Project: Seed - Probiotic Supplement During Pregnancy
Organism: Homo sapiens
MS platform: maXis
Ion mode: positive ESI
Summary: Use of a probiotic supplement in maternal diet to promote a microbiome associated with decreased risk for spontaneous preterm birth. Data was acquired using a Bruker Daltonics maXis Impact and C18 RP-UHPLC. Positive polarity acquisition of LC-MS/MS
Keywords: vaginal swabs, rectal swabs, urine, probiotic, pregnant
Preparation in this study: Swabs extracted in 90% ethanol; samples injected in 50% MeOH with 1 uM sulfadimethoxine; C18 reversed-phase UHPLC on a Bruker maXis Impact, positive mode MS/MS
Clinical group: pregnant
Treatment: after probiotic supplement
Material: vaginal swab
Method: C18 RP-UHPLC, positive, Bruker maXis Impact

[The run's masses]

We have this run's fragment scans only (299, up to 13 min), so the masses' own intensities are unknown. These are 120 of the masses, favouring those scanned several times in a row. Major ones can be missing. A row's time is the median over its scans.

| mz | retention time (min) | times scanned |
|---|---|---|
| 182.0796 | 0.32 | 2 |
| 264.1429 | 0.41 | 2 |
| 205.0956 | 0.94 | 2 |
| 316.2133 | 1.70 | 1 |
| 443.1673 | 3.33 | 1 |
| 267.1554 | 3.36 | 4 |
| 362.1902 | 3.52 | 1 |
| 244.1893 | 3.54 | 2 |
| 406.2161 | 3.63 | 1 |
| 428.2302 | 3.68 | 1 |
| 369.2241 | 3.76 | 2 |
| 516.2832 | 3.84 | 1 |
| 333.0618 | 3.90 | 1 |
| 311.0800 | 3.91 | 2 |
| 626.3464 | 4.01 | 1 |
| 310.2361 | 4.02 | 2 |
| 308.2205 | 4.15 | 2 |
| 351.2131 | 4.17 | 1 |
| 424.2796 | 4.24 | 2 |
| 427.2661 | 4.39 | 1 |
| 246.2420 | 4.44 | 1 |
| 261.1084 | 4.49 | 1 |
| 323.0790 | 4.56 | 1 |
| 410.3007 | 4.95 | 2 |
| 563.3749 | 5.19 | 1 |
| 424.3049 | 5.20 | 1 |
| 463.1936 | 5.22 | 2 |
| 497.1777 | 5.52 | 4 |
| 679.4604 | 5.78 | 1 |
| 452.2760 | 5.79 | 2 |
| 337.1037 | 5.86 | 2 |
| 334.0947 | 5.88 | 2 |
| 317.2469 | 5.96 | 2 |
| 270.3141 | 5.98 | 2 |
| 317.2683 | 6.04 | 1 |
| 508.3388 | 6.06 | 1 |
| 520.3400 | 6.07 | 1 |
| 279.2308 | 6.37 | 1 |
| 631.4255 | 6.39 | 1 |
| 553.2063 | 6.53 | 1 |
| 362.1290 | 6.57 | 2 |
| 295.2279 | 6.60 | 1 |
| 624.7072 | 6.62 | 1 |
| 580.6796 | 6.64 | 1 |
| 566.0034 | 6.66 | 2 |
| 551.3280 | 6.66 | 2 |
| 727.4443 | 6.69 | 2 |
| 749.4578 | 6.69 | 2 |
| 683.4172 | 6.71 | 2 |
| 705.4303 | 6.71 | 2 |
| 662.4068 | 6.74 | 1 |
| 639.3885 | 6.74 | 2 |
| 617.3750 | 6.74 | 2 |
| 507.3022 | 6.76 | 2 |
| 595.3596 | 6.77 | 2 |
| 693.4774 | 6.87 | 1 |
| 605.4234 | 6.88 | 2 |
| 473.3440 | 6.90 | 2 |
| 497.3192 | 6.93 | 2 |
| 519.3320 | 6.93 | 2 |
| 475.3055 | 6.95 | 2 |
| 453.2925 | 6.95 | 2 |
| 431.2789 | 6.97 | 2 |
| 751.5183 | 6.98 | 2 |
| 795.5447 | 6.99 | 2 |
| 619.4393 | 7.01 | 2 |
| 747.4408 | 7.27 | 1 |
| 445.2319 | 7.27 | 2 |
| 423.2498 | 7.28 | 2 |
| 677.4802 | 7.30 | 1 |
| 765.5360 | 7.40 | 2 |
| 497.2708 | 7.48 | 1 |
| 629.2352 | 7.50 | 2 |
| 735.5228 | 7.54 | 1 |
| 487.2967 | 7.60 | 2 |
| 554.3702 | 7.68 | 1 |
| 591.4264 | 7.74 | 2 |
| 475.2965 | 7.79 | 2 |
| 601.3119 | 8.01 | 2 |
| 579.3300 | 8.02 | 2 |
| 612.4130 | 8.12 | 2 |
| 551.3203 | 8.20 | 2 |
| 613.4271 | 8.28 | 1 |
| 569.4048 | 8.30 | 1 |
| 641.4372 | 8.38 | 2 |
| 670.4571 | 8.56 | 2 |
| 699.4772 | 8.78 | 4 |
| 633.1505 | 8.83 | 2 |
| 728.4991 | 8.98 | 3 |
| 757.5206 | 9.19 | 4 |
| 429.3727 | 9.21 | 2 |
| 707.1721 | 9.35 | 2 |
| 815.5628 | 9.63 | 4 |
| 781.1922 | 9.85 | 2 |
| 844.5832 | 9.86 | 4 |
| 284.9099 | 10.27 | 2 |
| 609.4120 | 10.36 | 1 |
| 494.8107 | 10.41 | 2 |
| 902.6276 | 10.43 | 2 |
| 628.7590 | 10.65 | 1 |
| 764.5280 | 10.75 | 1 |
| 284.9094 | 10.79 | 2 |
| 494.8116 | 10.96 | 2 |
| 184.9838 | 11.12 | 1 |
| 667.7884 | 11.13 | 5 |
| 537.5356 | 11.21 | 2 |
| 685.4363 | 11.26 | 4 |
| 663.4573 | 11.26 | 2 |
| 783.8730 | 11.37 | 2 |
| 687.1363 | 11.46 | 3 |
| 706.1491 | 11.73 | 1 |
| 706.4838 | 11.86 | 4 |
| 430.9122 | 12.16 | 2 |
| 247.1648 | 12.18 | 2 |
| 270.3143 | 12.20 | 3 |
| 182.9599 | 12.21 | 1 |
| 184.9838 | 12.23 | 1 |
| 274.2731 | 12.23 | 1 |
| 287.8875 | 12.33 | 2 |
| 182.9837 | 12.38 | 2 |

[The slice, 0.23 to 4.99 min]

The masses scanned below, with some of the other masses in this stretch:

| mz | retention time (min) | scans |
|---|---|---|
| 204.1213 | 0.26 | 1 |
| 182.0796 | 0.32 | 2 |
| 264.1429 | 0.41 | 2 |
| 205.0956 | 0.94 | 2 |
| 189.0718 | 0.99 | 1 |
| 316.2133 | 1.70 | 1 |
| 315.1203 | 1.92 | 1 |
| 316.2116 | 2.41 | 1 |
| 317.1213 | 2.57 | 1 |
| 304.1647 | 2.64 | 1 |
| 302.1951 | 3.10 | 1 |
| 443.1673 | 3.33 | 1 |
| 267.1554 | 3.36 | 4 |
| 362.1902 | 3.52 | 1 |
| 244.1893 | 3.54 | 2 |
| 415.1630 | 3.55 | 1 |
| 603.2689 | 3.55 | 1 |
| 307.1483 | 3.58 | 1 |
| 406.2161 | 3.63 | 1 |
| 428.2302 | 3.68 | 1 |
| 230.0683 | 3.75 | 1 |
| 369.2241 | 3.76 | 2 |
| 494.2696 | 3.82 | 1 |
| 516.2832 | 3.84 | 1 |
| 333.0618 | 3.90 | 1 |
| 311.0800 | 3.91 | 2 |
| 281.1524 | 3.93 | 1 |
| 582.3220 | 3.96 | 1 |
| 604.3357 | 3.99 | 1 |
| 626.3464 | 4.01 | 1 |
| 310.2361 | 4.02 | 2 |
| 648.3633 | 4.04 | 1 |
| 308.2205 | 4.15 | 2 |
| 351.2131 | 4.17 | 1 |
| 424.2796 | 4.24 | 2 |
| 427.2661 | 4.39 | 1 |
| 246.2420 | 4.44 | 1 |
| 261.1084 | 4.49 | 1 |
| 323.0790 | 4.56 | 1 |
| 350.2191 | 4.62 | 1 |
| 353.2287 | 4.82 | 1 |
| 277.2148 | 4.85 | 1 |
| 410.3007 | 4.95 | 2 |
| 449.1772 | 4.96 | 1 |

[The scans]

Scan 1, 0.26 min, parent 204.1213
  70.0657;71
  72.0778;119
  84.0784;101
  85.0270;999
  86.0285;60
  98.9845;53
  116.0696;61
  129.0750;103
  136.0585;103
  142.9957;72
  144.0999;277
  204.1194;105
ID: Tentative composition C9H18NO4+. A better scan would help confirm this. Estimated probability 0.84.
Assigned peaks:
  70.0657 C4H8N+ loss of C5H10O4
  85.0270 C4H5O2+ loss of C5H13NO2
  116.0696 C5H10NO2+ loss of C4H8O2

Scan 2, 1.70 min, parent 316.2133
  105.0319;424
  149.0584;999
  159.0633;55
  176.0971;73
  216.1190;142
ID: Composition C16H30NO5+; not identified further. A better scan would help confirm this. Estimated probability 0.95.
Assigned peaks:
  105.0319 C7H5O+
  149.0584 C9H9O2+

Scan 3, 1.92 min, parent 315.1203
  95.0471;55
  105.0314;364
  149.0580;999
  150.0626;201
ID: Tentative composition C18H19O5+. A better scan would help confirm this. Some main peaks are unassigned, so the spectrum may be mixed.

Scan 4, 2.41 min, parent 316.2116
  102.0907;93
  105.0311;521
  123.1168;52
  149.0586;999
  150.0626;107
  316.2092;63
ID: Tentative composition C16H30NO5+. Estimated probability 0.89. Class: Fatty Acyls. A better scan would help confirm this.
Assigned peaks:
  102.0907 C5H12NO+
  123.1168 C9H15+ loss of C7H15NO5
  149.0586 C9H9O2+
  316.2092 C16H30NO5+ (precursor)

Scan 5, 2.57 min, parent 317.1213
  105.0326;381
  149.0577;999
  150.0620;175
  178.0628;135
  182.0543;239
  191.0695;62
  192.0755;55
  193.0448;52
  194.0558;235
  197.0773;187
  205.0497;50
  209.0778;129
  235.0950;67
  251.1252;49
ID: Tentative composition C14H21O8+. A better scan would help confirm this. Some main peaks are unassigned, so the spectrum may be mixed.

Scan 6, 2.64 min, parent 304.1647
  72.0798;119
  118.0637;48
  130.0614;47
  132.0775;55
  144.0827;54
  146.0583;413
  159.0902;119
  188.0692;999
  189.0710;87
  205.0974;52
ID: Tentatively Val-trp, CC(C)C(N)C(=O)NC(Cc1c[nH]c2ccccc12)C(=O)O or a related isomer (C16H21N3O3, [M+H]+). Estimated probability 0.63.
Assigned peaks:
  72.0798 C4H10N+
  118.0637 C8H8N+ loss of C8H14N2O3
  130.0614 C4H8N3O2+ loss of C12H14O
  132.0775 C4H10N3O2+ loss of C12H12O
  144.0827 C10H10N+ loss of C6H12N2O3
  159.0902 C10H11N2+ loss of C6H11NO3
  188.0692 C11H10NO2+ loss of C5H12N2O
  205.0974 C11H13N2O2+ loss of C5H9NO

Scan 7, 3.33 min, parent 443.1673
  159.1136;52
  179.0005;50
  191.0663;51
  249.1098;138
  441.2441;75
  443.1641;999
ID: Tentative composition C22H28NaO8+. Estimated probability 0.64.
Assigned peaks:
  191.0663 C9H12NaO3+
  443.1641 C22H28NaO8+ (precursor)

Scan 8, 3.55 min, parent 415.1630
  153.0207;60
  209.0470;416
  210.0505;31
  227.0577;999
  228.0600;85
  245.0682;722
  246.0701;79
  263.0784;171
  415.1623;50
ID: Ranked ion formulas (unconfirmed): C20H23N4O6+, score 0.22. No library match.

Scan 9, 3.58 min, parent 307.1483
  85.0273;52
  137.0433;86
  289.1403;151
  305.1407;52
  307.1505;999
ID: Tentative composition C15H24NaO5+. A better scan would help confirm this. Estimated probability 0.86.
Assigned peaks:
  137.0433 C4H9O5+ loss of C11H15Na
  289.1403 C15H22NaO4+ loss of H2O
  307.1505 C15H24NaO5+ (precursor)

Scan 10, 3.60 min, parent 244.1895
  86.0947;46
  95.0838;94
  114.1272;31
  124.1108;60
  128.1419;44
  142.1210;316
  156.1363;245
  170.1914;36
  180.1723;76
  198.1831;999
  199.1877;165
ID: Composition C13H26NO3+; not identified further. A better scan would help confirm this.

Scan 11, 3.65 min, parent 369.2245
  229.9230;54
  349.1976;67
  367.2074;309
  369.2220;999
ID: Tentative composition C18H34NaO6+.

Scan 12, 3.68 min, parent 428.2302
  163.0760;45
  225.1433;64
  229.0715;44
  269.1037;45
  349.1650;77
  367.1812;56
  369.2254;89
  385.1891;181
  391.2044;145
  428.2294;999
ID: No confident formula. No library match.

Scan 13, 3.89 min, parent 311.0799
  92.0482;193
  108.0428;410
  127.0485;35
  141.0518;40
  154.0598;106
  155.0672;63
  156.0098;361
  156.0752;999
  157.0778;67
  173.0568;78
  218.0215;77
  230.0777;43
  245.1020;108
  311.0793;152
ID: [M+H]+ of C12H14N4O4S, probably Sulfadimethoxine, COc1cc(NS(=O)(=O)c2ccc(N)cc2)nc(OC)n1. Estimated probability 0.79. Class: Benzene and substituted derivatives.
Candidates for C12H14N4O4S [M+H]+, with the chance of each:
  Sulfadimethoxine, COc1cc(NS(=O)(=O)c2ccc(N)cc2)nc(OC)n1 (79%)
  sulphamoprine, COc1cc(OC)nc(NS(=O)(=O)c2ccc(N)cc2)n1 (9%)
  Sulfadoxine, COc1ncnc(NS(=O)(=O)c2ccc(N)cc2)c1OC (5%)
  other (7%)
Assigned peaks:
  92.0482 C6H6N+ (piece *c1ccc(N)cc1)
  154.0598 C6H8N3O2+ (piece *Nc1cc(OC)nc(OC)n1)
  156.0752 C6H10N3O2+ (piece *Nc1cc(OC)nc(OC)n1)
  173.0568 C6H9N2O4+ loss of C6H6N2S
  245.1020 C12H13N4O2+ loss of H2O2S
  311.0793 C12H15N4O4S+ (precursor)

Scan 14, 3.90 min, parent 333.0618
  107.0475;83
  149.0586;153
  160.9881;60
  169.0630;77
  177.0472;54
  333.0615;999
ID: Comes out with scan 13, and together they fit one molecule, C12H14N4O4S, as [M+H]+ there and [M+Na]+ here. [M+Na]+ of C12H14N4O4S; best candidate, uncertain: Sulfadimethoxine, COc1cc(NS(=O)(=O)c2ccc(N)cc2)nc(OC)n1. Another ion of the same compound would help confirm this. Estimated probability 0.52.

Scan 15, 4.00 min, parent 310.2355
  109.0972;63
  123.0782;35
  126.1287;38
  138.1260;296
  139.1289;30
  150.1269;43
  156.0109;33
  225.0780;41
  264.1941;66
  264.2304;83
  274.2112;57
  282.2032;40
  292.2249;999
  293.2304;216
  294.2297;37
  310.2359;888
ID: Composition C18H32NO3+; not identified further. A better scan would help confirm this. Estimated probability 0.94.
Assigned peaks:
  150.1269 C10H16N+ loss of C8H16O3
  264.1941 C16H26NO2+ loss of C2H6O
  264.2304 C17H30NO+ loss of CH2O2
  292.2249 C18H30NO2+ loss of H2O
  310.2359 C18H32NO3+ (precursor)

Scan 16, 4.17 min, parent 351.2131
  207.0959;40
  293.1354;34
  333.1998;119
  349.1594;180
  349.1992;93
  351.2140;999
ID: Tentative composition C18H32NaO5+.

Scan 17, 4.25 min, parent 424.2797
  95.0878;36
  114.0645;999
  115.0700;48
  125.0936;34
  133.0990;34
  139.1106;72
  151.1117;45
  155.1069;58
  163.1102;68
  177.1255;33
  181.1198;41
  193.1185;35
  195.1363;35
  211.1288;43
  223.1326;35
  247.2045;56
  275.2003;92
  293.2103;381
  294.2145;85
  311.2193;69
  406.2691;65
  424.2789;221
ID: Fragments with one fitting formula: 114.0645 C4H8N3O+. Ranked ion formulas (unconfirmed): C22H38N3O5+, score 0.32. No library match.

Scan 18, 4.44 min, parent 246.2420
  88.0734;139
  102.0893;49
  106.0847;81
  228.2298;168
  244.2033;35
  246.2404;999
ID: Composition C14H32NO2+; not identified further. A better scan would help confirm this. Estimated probability 0.98.
Assigned peaks:
  228.2298 C14H30NO+ loss of H2O
  246.2404 C14H32NO2+ (precursor)

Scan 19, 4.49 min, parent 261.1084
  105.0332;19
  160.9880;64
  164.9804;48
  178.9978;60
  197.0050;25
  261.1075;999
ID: Composition C13H18NaO4+; not identified further. Another ion of the same compound would help confirm this.

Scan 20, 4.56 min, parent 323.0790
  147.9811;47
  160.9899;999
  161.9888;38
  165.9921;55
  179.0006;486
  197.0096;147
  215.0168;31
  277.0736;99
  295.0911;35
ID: Likely metal adduct ion. Estimated probability 0.71.

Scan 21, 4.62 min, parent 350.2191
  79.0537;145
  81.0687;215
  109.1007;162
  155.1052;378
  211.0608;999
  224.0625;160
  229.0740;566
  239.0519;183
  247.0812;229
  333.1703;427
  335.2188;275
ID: Composition C16H32NO7+; not identified further. A better scan would help confirm this. Some main peaks are unassigned, so the spectrum may be mixed.

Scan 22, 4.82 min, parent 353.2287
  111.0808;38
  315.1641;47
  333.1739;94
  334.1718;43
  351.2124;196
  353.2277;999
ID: Tentative composition C18H34NaO5+. A better scan would help confirm this.

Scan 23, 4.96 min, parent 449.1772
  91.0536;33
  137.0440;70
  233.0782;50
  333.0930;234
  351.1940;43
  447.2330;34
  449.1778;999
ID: Tentative composition C21H30NaO9+. A better scan would help confirm this. Estimated probability 0.71.
Assigned peaks:
  137.0440 C4H9O5+
  233.0782 C11H14NaO4+
  333.0930 C15H18NaO7+ loss of C6H12O2
  449.1778 C21H30NaO9+ (precursor)

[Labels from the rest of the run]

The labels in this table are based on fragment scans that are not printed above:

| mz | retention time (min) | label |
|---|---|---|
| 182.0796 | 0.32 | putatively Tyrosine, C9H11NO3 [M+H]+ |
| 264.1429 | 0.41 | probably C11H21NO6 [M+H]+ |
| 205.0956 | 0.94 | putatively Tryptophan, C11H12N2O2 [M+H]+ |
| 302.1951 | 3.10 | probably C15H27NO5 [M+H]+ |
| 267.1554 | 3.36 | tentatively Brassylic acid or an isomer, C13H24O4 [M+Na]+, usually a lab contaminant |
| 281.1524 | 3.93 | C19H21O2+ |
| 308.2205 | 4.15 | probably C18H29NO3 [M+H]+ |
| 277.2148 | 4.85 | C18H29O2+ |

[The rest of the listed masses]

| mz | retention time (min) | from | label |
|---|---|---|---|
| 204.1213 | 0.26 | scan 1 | tentatively C9H18NO4+ |
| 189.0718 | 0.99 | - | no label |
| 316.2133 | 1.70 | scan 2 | probably C16H30NO5+ |
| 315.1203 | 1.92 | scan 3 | tentatively C18H19O5+ (the spectrum may be mixed) |
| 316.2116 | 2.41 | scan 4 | tentatively C16H30NO5+ |
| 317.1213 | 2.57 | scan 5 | tentatively C14H21O8+ (the spectrum may be mixed) |
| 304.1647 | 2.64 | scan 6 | tentatively Val-trp or an isomer, C16H21N3O3 [M+H]+ |
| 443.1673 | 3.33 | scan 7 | tentatively C22H28NaO8+ |
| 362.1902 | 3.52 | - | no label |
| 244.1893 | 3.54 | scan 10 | probably C13H26NO3+ |
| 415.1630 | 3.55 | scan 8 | no label |
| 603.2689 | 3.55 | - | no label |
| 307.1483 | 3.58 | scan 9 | tentatively C15H24NaO5+ |
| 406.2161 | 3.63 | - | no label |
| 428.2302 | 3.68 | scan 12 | no label |
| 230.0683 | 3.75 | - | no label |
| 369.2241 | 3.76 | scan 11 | tentatively C18H34NaO6+ |
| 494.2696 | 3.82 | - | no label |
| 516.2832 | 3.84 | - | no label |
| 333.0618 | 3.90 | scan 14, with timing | probably [M+Na]+ of the molecule that gives 311.0800 (likely Sulfadimethoxine), often an added standard |
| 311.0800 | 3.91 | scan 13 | likely Sulfadimethoxine, C12H14N4O4S [M+H]+, often an added standard |
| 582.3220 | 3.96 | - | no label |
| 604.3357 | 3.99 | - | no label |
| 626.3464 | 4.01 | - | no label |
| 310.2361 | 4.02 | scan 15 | probably C18H32NO3+ |
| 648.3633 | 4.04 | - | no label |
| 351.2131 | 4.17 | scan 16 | tentatively C18H32NaO5+ |
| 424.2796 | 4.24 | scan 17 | no label |
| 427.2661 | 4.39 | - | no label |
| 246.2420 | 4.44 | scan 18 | probably C14H32NO2+ |
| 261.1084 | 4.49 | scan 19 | probably C13H18NaO4+ |
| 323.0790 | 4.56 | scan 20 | probably a metal adduct ion |
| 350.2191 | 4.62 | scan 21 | probably C16H32NO7+ (the spectrum may be mixed) |
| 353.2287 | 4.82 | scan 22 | tentatively C18H34NaO5+ |
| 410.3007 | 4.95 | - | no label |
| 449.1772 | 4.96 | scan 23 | tentatively C21H30NaO9+ |

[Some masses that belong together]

- At 3.91 min, 2 masses probably come from one molecule, likely Sulfadimethoxine (C12H14N4O4S), often an added standard: 311.0800 [M+H]+ and 333.0618 [M+Na]+.